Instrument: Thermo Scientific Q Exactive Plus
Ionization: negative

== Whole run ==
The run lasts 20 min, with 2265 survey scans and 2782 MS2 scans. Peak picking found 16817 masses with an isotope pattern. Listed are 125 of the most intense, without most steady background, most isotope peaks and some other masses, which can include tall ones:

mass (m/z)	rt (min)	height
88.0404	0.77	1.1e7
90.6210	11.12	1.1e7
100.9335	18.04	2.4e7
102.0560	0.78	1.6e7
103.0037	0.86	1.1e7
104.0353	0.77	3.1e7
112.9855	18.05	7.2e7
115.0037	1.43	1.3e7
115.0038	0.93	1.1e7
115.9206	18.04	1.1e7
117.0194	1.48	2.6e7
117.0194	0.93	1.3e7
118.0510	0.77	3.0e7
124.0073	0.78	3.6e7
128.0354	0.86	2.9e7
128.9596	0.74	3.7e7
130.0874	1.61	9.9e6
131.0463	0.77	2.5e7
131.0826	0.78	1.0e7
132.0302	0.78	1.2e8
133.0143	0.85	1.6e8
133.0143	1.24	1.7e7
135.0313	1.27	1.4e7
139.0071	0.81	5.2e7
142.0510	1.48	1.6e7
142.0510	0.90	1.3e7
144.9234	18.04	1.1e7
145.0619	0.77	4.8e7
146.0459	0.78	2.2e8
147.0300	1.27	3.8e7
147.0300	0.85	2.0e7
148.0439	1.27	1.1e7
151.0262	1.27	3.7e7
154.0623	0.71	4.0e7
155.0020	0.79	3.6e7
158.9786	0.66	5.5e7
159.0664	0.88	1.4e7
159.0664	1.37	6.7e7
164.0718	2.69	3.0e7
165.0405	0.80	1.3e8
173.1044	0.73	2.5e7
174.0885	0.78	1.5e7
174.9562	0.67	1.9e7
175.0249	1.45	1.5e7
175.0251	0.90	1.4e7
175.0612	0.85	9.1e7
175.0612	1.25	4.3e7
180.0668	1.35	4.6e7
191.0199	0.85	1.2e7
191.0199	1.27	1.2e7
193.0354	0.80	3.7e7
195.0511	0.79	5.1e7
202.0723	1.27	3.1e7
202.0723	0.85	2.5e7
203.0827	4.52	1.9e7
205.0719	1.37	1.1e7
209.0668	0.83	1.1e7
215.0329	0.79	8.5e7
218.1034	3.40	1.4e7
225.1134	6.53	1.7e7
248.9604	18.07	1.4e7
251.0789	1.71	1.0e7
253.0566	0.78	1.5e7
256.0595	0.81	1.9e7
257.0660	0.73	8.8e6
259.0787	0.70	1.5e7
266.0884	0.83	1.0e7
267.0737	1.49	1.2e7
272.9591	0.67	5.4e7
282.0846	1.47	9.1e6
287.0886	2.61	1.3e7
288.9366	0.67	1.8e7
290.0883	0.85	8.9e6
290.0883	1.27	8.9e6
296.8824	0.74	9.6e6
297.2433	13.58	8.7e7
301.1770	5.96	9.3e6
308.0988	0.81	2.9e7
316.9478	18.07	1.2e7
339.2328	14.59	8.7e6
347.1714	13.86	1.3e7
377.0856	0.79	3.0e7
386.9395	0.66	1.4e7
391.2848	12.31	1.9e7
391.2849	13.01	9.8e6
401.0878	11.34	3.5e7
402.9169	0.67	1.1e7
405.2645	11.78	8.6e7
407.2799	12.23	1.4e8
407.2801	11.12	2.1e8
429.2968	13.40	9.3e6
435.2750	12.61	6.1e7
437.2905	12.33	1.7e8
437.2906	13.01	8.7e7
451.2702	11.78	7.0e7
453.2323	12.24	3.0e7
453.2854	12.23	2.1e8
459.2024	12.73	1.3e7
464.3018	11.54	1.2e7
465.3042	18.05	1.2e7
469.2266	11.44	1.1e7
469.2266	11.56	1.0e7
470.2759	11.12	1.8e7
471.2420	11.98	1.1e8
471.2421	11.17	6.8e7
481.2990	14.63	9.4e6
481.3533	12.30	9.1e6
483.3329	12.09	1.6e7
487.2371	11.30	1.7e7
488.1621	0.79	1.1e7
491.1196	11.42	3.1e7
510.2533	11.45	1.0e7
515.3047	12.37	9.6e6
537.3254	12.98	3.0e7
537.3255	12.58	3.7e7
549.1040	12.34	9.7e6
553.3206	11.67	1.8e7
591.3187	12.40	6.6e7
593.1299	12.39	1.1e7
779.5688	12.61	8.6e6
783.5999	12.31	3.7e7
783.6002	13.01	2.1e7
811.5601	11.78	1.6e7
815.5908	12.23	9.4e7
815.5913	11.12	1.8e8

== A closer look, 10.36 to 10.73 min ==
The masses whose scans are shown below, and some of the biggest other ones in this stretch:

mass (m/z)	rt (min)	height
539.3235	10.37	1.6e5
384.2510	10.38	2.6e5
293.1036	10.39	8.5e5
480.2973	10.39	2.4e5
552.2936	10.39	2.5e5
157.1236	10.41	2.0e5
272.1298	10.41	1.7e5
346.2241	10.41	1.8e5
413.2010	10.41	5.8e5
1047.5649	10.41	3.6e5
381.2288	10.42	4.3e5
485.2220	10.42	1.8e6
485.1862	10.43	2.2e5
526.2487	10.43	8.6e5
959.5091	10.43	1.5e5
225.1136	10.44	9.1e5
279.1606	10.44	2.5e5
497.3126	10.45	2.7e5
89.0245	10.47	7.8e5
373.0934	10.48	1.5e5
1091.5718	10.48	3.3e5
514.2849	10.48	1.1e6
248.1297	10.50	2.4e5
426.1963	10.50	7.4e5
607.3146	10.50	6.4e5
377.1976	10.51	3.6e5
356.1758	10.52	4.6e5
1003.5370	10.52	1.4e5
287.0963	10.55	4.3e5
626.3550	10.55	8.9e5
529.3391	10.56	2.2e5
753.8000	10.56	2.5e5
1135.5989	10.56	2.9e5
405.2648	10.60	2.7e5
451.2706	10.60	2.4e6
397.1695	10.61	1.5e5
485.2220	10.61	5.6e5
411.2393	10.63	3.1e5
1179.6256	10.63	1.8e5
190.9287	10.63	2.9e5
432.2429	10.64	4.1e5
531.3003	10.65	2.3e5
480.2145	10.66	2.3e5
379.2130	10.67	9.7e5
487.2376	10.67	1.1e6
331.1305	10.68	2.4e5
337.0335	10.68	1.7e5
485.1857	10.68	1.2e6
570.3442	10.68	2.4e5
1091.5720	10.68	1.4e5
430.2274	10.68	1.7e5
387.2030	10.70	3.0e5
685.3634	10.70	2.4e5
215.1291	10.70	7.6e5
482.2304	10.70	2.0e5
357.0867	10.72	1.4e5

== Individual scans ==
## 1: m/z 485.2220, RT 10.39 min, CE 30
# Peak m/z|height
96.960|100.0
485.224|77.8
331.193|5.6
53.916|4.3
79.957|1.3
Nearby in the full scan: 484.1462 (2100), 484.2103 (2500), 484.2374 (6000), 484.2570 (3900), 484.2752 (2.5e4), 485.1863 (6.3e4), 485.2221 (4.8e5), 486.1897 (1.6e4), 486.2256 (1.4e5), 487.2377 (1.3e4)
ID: Likely formula C24H38O8S ([M-H]-, ion C24H37O8S-). Likely class: Steroids and steroid derivatives.
Fragment ions: 485.224 = C24H37O8S- precursor | 96.960 = HO4S-
Ranked candidates for C24H38O8S [M-H]-: CC(CCC(=O)O)C1CCC2C3C(OS(=O)(=O)O)CC4CC(=O)CCC4(C)C3CC(O)C12C, p=0.23 | CC(CCC(=O)O)C1CCC2C3C(O)CC4CC(OS(=O)(=O)O)CCC4(C)C3CC(=O)C12C (in silico), p=0.05 | other, p=0.72

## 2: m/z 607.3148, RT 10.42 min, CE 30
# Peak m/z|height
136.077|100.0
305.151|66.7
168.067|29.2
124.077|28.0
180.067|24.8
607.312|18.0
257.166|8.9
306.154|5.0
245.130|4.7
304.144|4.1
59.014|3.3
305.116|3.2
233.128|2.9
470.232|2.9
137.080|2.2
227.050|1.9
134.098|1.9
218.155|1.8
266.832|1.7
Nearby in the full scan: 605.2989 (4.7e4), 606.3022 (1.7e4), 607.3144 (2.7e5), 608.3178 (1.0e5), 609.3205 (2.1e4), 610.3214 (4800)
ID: Likely formula C33H44N4O7 ([M-H]-, ion C33H43N4O7-).
Fragment ions: 607.312 = C33H43N4O7- precursor | 305.151 = C16H21N2O4- | 257.166 = C16H21N2O- | 245.130 = C14H17N2O2- | 180.067 = C9H10NO3- | 168.067 = C8H10NO3- | 136.077 = C8H10NO- | 124.077 = C7H10NO-

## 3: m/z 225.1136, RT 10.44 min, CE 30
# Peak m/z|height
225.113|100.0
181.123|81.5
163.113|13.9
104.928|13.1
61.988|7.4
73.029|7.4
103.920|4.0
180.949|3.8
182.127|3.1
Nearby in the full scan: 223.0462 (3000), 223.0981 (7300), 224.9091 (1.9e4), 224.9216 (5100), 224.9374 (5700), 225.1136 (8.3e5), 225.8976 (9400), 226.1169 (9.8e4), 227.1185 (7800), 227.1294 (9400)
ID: Likely formula C12H18O4 ([M-H]-, ion C12H17O4-).
Fragment ions: 225.113 = C12H17O4- precursor | 181.123 = C11H17O2- | 163.113 = C11H15O- | 73.029 = C3H5O2-
Ranked candidates for C12H18O4 [M-H]-: 2,9-dimethyldec-5-ynedioic acid, CC(CCC#CCCC(C)C(=O)O)C(=O)O, p=0.15 | other, p=0.85

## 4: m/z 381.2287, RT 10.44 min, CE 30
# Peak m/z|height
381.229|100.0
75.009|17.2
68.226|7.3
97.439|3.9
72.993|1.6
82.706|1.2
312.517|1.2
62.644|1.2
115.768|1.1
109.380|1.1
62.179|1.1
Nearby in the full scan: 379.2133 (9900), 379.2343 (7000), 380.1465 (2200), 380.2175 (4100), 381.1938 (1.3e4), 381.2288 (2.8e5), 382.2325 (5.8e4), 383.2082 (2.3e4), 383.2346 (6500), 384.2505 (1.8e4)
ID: Best ion formula, uncertain: C21H33O6-.
Fragment ions: 381.229 = C21H33O6- precursor | 75.009 = C2H3O3- | 72.993 = C2HO3-

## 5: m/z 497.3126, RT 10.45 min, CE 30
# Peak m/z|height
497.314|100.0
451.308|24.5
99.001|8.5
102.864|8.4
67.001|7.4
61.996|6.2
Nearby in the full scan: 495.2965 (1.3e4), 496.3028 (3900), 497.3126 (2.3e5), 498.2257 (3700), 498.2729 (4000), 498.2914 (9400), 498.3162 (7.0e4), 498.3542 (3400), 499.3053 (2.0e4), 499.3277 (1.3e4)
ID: The ion is C27H45O8-.

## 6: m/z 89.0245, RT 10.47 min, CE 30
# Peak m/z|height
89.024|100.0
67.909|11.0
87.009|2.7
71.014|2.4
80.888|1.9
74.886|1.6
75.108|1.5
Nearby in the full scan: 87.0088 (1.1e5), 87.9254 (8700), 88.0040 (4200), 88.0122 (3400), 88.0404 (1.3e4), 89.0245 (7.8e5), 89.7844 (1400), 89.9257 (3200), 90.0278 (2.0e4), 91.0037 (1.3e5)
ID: Likely formula C3H6O3 ([M-H]-, ion C3H5O3-).

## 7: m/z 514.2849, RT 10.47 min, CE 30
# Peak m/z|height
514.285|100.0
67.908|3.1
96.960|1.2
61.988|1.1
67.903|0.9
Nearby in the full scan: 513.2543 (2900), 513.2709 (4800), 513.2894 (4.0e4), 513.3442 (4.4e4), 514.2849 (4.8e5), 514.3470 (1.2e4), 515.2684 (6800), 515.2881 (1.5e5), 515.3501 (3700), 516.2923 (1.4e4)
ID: Best ion formula, uncertain: C26H44NO7S-.

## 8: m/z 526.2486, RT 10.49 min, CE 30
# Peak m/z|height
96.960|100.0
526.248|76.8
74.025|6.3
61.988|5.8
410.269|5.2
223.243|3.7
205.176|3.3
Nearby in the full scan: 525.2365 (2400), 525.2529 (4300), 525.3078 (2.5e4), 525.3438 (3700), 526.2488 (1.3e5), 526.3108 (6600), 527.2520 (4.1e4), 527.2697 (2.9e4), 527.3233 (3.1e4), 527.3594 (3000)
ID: Likely formula C26H41NO8S ([M-H]-, ion C26H40NO8S-). Likely class: Steroids and steroid derivatives.
Fragment ions: 526.248 = C26H40NO8S- precursor | 96.960 = HO4S- | 74.025 = C2H4NO2-
Ranked candidates for C26H41NO8S [M-H]-: CC(CCC(=O)NCC(=O)O)C1CCC2C3C(O)C=C4CC(OS(=O)(=O)O)CCC4(C)C3CCC12C, p=0.24 | other, p=0.76

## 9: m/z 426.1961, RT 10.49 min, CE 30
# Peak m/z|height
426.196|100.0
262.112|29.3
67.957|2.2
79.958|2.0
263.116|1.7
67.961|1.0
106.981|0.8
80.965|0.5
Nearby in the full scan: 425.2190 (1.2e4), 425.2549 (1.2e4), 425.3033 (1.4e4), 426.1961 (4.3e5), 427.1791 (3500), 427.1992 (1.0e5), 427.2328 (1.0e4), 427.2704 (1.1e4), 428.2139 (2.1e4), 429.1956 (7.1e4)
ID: Best ion formula, uncertain: C21H32NO6S-.
Fragment ions: 426.196 = C21H32NO6S- precursor | 262.112 = C11H20NO4S-

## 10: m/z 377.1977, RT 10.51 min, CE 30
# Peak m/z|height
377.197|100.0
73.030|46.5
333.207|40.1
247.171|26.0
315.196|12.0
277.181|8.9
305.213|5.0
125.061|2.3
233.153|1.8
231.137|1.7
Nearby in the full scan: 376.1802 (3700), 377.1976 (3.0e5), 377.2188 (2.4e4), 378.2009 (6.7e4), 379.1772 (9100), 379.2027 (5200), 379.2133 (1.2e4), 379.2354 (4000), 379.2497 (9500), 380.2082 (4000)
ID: Likely formula C21H30O6 ([M-H]-, ion C21H29O6-).
Fragment ions: 377.197 = C21H29O6- precursor | 333.207 = C20H29O4- | 315.196 = C20H27O3- | 305.213 = C19H29O3- | 277.181 = C17H25O3- | 247.171 = C16H23O2- | 125.061 = C7H9O2- | 73.030 = C3H5O2-

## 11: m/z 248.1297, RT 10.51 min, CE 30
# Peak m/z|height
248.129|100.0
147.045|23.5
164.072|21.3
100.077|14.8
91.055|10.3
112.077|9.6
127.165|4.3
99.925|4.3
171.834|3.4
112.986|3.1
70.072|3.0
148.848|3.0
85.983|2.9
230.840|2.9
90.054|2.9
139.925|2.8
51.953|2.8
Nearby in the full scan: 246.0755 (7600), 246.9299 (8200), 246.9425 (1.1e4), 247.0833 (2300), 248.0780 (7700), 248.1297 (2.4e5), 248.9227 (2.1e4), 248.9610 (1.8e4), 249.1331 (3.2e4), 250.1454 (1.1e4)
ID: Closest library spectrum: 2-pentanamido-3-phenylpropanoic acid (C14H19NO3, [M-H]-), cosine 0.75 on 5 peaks; too weak to name it. Candidate ion formulas, none certain: C14H18NO3-, score 0.95. The first would be C14H19NO3 as [M-H]-. Under C14H18NO3-: fragment formulas: 164.072 C9H10NO2-, 147.045 C9H7O2-, 112.077 C6H10NO-, 100.077 C5H10NO-, 91.055 C7H7-.

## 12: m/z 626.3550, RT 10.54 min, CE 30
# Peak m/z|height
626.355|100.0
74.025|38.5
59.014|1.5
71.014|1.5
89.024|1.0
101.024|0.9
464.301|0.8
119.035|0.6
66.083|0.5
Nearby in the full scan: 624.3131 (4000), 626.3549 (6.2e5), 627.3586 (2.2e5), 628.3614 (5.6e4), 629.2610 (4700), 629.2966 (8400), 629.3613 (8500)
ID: Likely formula C32H53NO11 ([M-H]-, ion C32H52NO11-). Likely class: Steroids and steroid derivatives.
Fragment ions: 626.355 = C32H52NO11- precursor | 74.025 = C2H4NO2- | 59.014 = C2H3O2-

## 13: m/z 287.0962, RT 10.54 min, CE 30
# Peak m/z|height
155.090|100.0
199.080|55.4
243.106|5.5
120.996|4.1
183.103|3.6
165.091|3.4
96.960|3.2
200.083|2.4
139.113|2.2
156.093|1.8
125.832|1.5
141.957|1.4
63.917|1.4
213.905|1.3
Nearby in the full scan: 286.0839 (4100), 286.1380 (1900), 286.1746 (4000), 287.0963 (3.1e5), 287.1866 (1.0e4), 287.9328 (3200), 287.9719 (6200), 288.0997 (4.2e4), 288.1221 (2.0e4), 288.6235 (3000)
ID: C13H19O5S- fits the precursor's mass; [M-H]- of C13H20O5S. Structure not assigned.
Fragment ions: 243.106 = C12H19O3S- | 199.080 = C10H15O2S- | 155.090 = C9H15S- | 120.996 = C3H5O3S-

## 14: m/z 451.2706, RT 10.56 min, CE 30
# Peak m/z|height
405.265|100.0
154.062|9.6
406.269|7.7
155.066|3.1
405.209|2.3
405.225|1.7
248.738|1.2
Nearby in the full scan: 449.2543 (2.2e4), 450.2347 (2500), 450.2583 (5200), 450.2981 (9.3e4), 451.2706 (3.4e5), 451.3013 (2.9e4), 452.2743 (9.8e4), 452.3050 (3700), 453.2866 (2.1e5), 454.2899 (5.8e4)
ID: The ion is C25H39O7-. Likely class: Steroids and steroid derivatives.
Fragment ions: 405.265 = C24H37O5-

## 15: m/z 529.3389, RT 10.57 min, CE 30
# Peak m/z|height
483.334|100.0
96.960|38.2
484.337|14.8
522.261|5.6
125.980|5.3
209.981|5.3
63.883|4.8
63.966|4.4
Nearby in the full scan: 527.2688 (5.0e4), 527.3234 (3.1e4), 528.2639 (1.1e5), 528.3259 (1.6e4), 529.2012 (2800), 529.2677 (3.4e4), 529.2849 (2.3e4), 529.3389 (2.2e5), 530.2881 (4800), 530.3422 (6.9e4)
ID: Best ion formula, uncertain: C28H49O9-. Another ion of the same compound would help confirm this.
Fragment ions: 483.334 = C27H47O7-

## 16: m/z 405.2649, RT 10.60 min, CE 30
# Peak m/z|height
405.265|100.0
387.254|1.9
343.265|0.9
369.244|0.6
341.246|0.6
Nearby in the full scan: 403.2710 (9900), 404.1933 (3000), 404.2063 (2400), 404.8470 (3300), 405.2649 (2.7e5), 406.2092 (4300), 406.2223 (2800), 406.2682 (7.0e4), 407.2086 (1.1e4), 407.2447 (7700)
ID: The ion is C24H37O5-. Likely class: Steroids and steroid derivatives.
Fragment ions: 405.265 = C24H37O5- precursor | 387.254 = C24H35O4- | 369.244 = C24H33O3- | 343.265 = C23H35O2-

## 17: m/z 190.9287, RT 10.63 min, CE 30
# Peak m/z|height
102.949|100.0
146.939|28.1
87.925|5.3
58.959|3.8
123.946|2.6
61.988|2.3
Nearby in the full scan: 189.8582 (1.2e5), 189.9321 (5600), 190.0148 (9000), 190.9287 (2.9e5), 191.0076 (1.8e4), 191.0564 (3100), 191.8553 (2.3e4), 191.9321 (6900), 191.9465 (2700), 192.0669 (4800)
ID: Likely inorganic or metal-containing ion.

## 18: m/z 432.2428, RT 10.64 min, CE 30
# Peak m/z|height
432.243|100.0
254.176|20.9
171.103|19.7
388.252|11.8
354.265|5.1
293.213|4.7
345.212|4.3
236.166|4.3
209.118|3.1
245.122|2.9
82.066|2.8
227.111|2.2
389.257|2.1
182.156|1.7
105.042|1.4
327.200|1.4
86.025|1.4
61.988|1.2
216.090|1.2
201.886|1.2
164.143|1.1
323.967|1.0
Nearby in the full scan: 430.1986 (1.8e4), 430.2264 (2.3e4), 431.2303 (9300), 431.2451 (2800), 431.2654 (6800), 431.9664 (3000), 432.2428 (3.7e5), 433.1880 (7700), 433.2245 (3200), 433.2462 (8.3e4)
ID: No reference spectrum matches. Candidate ion formulas, none certain: C21H38NO6S-, score 0.72. The first would be C21H39NO6S as [M-H]-. Under C21H38NO6S-: fragment formulas: 388.252 C20H38NO4S-, 354.265 C20H36NO4-, 327.200 C18H31O3S-, 254.176 C14H24NO3-, 245.122 C12H21O3S-, 236.166 C14H22NO2-, 227.111 C12H19O2S-, 209.118 C12H17O3-, 182.156 C11H20NO-, 171.103 C9H15O3-, 86.025 C3H4NO2-, 82.066 C5H8N-. Neutral losses: CO2 to 388.252.

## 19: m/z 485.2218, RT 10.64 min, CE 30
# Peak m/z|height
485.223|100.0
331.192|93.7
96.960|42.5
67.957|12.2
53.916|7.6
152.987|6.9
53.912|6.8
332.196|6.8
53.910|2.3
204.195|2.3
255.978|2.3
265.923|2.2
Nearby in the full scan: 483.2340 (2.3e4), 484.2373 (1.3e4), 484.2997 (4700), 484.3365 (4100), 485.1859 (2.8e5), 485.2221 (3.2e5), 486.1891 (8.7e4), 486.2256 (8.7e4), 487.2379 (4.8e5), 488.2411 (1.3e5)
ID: Likely formula C24H38O8S ([M-H]-, ion C24H37O8S-). Likely class: Steroids and steroid derivatives. A better scan would help confirm this.
Fragment ions: 485.223 = C24H37O8S- precursor | 331.192 = C20H27O4- | 152.987 = C3H5O5S- | 96.960 = HO4S-
Ranked candidates for C24H38O8S [M-H]-: CC(CCC(=O)O)C1CCC2C3C(OS(=O)(=O)O)CC4CC(=O)CCC4(C)C3CC(O)C12C, p=0.16 | CC(CCC(=O)O)C1CCC2C3C(O)CC4CC(OS(=O)(=O)O)CCC4(C)C3CC(=O)C12C (in silico), p=0.03 | other, p=0.81

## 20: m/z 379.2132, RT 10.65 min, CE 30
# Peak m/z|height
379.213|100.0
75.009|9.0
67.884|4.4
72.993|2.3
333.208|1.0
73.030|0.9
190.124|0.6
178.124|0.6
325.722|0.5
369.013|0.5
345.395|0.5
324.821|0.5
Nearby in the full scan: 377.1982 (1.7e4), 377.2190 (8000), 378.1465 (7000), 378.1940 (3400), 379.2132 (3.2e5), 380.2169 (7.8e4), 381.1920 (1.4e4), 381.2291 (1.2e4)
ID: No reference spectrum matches. Formula: undetermined. Neutral losses: CH2O2 to 333.208.

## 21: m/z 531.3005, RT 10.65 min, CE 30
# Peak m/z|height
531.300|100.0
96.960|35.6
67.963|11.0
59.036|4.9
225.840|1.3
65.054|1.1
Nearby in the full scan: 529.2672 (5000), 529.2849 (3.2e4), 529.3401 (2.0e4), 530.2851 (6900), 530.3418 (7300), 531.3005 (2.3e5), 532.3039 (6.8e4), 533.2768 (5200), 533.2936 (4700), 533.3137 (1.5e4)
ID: [M-H]- of C27H48O8S; probably 5b-Cyprinol sulfate, CC(CCCC(CO)COS(=O)(=O)O)C1CCC2C3C(O)CC4CC(O)CCC4(C)C3CC(O)C12C or a near isomer. Likely class: Steroids and steroid derivatives.
Fragment ions: 531.300 = C27H47O8S- precursor | 96.960 = HO4S-
Ranked candidates for C27H48O8S [M-H]-: 5b-Cyprinol sulfate, CC(CCCC(CO)COS(=O)(=O)O)C1CCC2C3C(O)CC4CC(O)CCC4(C)C3CC(O)C12C, p=0.42 | CC(C)C(O)CCC(C)C1CC(OS(=O)(=O)O)C2C3CC(O)C4(O)CC(O)CCC4(C)C3CCC12C, p=0.07 | other, p=0.51

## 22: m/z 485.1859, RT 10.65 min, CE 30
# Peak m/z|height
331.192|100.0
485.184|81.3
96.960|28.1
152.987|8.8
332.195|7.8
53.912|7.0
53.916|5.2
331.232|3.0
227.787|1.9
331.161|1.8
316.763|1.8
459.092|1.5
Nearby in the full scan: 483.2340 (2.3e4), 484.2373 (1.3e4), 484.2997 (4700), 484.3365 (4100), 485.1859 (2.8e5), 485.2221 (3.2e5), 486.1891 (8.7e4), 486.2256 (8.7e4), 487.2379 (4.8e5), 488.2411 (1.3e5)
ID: Best ion formula, uncertain: C23H33O9S-. The spectrum may be mixed.
Fragment ions: 485.184 = C23H33O9S- precursor | 331.192 = C20H27O4- | 152.987 = C3H5O5S- | 96.960 = HO4S-

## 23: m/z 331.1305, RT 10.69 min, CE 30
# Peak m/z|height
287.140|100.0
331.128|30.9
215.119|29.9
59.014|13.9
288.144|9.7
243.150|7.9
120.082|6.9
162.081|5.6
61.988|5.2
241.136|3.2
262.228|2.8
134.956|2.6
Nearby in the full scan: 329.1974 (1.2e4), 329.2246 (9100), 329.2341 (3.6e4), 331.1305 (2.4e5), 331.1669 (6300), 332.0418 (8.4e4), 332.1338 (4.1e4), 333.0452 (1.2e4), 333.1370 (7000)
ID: Best ion formula, uncertain: C17H19N2O5-.
Fragment ions: 331.128 = C17H19N2O5- precursor | 287.140 = C16H19N2O3- | 243.150 = C15H19N2O- | 215.119 = C13H15N2O- | 120.082 = C8H10N- | 59.014 = C2H3O2-

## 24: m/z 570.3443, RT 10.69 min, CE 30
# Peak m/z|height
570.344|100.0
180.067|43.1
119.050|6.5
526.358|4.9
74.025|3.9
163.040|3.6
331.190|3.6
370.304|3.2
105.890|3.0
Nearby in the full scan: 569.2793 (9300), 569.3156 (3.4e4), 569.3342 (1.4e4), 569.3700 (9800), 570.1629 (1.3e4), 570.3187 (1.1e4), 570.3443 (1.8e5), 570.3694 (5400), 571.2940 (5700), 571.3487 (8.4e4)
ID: [M-H]- of C33H49NO7: Tyr-CA, CC(CCC(=O)NC(Cc1ccc(O)cc1)C(=O)O)C1CCC2C3C(O)CC4CC(O)CCC4(C)C3CC(O)C12C, or an isomer much like it. Likely class: Steroids and steroid derivatives.
Fragment ions: 570.344 = C33H48NO7- precursor | 180.067 = C9H10NO3- | 163.040 = C9H7O3- | 119.050 = C8H7O- | 74.025 = C2H4NO2-
Ranked candidates for C33H49NO7 [M-H]-: Tyr-CA, CC(CCC(=O)NC(Cc1ccc(O)cc1)C(=O)O)C1CCC2C3C(O)CC4CC(O)CCC4(C)C3CC(O)C12C, p=0.10 | CC(CCC(=O)NC(Cc1ccc(O)cc1)C(=O)O)C1C(O)CC2C3C(O)CC4CC(O)CCC4(C)C3CCC21C (in silico), p=0.03 | other, p=0.87

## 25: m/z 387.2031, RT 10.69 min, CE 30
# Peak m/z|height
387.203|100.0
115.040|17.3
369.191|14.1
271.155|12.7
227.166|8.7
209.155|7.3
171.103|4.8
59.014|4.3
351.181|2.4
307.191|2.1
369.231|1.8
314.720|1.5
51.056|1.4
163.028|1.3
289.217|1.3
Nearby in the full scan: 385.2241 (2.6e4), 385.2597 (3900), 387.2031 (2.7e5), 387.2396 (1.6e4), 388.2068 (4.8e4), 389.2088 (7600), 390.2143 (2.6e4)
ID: The ion is C19H31O8-. Likely class: Fatty Acyls.
Fragment ions: 387.203 = C19H31O8- precursor | 369.191 = C19H29O7- | 351.181 = C19H27O6- | 307.191 = C18H27O4- | 271.155 = C14H23O5- | 227.166 = C13H23O3- | 209.155 = C13H21O2- | 171.103 = C9H15O3- | 115.040 = C5H7O3- | 59.014 = C2H3O2-

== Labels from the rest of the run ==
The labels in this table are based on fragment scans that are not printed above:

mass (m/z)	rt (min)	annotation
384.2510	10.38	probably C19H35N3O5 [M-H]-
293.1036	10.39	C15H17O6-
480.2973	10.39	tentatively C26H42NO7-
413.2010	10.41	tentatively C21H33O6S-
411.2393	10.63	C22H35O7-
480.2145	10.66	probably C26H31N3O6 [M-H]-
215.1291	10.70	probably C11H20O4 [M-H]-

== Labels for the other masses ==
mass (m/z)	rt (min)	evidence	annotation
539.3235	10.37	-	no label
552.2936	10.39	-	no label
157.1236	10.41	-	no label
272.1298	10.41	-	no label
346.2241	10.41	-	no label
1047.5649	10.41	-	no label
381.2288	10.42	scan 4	tentatively C21H33O6-
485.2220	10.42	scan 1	probably C24H38O8S [M-H]-
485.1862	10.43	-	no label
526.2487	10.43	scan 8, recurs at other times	probably C26H41NO8S [M-H]- (perhaps background, or a peak's tail)
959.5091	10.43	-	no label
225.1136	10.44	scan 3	probably C12H18O4 [M-H]-
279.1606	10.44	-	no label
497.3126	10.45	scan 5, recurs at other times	probably C27H45O8- (perhaps background, or a peak's tail)
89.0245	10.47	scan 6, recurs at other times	probably C3H6O3 [M-H]- (perhaps background, or a peak's tail)
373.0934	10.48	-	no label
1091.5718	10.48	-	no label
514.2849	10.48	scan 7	tentatively C26H44NO7S-
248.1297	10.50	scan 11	no label
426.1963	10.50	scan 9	tentatively C21H32NO6S-
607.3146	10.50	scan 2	probably C33H44N4O7 [M-H]-
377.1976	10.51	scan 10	probably C21H30O6 [M-H]-
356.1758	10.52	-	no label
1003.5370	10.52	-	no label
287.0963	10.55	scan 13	probably C13H20O5S [M-H]-
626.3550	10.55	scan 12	probably C32H53NO11 [M-H]-
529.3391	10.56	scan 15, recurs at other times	tentatively C28H49O9- (perhaps background, or a peak's tail)
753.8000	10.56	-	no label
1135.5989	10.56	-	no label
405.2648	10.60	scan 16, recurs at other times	C24H37O5- (perhaps background, or a peak's tail)
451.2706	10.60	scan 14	C25H39O7-
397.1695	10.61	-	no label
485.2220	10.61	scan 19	probably C24H38O8S [M-H]-
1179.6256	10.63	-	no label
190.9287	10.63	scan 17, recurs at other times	probably an inorganic or metal-containing ion (perhaps background, or a peak's tail)
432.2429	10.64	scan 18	no label
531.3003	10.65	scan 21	likely 5b-Cyprinol sulfate or an isomer, C27H48O8S [M-H]-
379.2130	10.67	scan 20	no label
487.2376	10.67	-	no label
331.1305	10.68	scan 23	tentatively C17H19N2O5-
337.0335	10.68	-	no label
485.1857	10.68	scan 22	tentatively C23H33O9S- (the spectrum may be mixed)
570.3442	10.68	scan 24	Tyr-CA or an isomer, C33H49NO7 [M-H]-
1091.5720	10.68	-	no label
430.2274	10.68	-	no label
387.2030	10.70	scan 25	C19H31O8-
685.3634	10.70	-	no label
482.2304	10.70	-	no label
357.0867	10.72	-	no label